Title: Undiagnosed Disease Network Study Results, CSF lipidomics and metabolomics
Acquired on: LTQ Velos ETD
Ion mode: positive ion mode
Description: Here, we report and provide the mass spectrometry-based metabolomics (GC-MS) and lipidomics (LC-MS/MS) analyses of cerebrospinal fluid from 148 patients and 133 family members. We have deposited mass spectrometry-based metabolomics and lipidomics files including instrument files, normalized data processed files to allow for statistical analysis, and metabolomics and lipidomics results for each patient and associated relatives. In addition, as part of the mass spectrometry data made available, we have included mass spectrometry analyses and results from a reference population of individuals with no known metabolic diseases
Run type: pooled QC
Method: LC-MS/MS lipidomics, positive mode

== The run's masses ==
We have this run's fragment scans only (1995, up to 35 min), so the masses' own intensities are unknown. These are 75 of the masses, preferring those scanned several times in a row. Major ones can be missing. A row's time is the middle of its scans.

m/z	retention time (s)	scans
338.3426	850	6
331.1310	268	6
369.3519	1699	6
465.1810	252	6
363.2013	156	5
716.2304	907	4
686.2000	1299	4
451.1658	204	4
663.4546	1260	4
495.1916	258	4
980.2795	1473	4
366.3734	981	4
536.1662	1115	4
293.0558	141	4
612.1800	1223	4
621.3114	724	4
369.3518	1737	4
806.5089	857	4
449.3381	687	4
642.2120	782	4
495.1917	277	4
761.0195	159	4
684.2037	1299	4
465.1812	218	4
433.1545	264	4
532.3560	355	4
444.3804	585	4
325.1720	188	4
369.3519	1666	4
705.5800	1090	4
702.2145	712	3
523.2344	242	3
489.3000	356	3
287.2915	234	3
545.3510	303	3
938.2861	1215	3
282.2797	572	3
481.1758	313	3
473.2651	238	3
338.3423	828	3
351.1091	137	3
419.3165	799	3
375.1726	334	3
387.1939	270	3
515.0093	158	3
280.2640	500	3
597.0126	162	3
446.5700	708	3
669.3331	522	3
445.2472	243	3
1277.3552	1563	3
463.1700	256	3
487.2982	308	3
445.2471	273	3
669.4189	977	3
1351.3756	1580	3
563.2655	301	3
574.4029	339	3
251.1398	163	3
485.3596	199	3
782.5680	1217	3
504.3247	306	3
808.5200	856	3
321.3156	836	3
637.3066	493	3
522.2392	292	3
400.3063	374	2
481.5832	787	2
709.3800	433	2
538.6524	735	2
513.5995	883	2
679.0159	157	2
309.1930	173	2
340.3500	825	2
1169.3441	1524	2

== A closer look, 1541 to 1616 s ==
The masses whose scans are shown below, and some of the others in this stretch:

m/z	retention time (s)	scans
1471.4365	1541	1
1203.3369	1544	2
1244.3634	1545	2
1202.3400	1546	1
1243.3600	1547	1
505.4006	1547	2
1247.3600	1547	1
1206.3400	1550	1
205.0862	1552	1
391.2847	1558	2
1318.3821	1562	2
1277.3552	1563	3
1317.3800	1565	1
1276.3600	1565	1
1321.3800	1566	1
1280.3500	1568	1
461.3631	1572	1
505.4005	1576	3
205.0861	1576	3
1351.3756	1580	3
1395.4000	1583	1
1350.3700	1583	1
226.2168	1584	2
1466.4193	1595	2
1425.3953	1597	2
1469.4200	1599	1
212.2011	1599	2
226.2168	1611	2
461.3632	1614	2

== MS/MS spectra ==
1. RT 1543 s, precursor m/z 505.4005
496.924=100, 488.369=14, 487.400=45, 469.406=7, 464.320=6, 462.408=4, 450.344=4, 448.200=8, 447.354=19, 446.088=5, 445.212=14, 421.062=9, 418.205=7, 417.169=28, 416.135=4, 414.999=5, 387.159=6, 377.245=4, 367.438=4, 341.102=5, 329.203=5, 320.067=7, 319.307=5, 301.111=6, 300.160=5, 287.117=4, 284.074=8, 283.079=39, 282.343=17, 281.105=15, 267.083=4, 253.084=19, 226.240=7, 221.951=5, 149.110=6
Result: Ion formula probably C30H53N2O4+. A better scan would help confirm this. Much of the strong signal is not assigned to this ion.

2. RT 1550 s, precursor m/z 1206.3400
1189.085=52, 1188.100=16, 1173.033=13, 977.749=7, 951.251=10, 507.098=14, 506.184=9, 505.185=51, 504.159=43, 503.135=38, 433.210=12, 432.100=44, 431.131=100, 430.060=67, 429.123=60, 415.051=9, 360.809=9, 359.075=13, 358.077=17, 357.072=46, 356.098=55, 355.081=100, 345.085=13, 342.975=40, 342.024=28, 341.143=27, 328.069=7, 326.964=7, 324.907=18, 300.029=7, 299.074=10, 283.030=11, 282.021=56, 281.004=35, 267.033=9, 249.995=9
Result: Reads as siloxane background ion. A better scan would help confirm this. Confidence 0.89.

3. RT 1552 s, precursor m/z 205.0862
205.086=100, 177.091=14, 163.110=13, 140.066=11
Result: Ion formula probably C12H13O3+.

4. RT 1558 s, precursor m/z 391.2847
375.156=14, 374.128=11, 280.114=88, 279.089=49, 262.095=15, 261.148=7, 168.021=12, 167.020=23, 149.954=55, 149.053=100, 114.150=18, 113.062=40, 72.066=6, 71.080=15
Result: Ion formula probably C24H39O4+. Much of the strong signal is not assigned to this ion.

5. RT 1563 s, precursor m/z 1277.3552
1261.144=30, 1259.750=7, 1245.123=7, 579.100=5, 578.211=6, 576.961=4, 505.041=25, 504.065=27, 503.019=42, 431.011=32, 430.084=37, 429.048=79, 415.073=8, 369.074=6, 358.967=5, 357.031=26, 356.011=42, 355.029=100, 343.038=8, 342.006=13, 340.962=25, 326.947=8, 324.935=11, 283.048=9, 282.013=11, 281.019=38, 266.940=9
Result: Reads as siloxane background ion. A better scan would help confirm this. Confidence 0.93.

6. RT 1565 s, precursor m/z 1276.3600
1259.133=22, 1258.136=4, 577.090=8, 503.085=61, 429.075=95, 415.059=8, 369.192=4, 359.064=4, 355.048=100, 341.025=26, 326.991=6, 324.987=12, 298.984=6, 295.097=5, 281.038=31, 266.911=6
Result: Reads as siloxane background ion. A better scan would help confirm this. Confidence 0.93.

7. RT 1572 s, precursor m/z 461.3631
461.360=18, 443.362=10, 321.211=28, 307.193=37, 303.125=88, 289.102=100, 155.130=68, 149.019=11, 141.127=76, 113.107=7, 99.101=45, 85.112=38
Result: Ion formula probably C29H49O4+. This ion alone may not settle the call. Much of the strong signal is not assigned to this ion.

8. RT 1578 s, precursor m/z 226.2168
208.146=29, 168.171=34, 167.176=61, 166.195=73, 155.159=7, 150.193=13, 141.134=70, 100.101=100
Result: Ion formula probably C14H28NO+. A better scan would help confirm this. Much of the strong signal is not assigned to this ion.

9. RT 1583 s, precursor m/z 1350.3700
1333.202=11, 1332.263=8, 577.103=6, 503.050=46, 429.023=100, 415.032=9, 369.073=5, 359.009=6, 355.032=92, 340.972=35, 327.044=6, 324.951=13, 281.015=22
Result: Reads as siloxane background ion. A better scan would help confirm this. Confidence 0.93.

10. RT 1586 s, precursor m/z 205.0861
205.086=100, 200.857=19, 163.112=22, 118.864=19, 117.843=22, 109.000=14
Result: Ion formula probably C12H13O3+.

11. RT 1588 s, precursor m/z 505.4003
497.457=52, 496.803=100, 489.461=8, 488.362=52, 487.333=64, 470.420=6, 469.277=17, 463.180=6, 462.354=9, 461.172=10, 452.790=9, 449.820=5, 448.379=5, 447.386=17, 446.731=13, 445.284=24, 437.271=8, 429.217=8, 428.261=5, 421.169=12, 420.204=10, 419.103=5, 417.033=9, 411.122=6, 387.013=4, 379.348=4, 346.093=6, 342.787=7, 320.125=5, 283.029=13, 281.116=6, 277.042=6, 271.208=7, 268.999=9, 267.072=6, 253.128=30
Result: Ion formula probably C30H53N2O4+. A better scan would help confirm this.

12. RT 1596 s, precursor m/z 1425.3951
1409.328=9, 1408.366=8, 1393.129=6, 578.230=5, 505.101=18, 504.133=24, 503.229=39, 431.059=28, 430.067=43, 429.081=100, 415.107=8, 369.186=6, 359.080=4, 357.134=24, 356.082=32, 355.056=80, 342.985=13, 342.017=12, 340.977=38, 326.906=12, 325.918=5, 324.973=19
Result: Reads as siloxane background ion. A better scan would help confirm this. Confidence 0.93.

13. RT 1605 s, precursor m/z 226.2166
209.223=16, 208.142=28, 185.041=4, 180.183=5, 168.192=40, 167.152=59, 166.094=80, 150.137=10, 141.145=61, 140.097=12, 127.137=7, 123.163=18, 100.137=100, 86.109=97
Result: Ion formula probably C14H28NO+. A better scan would help confirm this. Much of the strong signal is not assigned to this ion.

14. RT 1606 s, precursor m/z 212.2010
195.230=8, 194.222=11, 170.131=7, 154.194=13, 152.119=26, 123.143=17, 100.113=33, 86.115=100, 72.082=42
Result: Ion formula probably C13H26NO+. A better scan would help confirm this. Much of the strong signal is not assigned to this ion.

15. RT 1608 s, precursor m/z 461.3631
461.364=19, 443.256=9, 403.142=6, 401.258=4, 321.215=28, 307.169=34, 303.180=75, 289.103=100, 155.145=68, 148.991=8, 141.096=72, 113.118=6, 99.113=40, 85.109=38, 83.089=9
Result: Ion formula probably C29H49O4+. A better scan would help confirm this. Much of the strong signal is not assigned to this ion.

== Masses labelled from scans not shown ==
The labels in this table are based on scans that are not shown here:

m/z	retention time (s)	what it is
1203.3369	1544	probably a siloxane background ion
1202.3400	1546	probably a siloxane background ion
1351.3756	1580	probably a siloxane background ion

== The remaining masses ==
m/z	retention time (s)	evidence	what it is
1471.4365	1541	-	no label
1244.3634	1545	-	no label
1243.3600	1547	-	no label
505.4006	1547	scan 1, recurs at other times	tentatively C30H53N2O4+ (the spectrum may be mixed) (perhaps background, or a peak's tail)
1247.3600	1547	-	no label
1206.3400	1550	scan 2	probably a siloxane background ion
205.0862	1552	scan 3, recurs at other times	tentatively C12H13O3+ (perhaps background, or a peak's tail)
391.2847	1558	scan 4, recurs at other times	tentatively C24H39O4+ (the spectrum may be mixed) (perhaps background, or a peak's tail)
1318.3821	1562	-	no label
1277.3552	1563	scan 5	probably a siloxane background ion
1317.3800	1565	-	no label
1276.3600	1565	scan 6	probably a siloxane background ion
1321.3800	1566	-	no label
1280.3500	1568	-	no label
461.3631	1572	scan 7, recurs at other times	tentatively C29H49O4+ (the spectrum may be mixed) (perhaps background, or a peak's tail)
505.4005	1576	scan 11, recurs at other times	tentatively C30H53N2O4+ (perhaps background, or a peak's tail)
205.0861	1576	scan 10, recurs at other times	tentatively C12H13O3+ (perhaps background, or a peak's tail)
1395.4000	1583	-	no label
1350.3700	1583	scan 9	probably a siloxane background ion
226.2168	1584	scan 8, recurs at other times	tentatively C14H28NO+ (the spectrum may be mixed) (perhaps background, or a peak's tail)
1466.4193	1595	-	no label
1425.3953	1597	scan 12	probably a siloxane background ion
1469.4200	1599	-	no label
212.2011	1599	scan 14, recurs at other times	tentatively C13H26NO+ (the spectrum may be mixed) (perhaps background, or a peak's tail)
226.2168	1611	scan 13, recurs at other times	tentatively C14H28NO+ (the spectrum may be mixed) (perhaps background, or a peak's tail)
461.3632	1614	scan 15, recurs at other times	tentatively C29H49O4+ (the spectrum may be mixed) (perhaps background, or a peak's tail)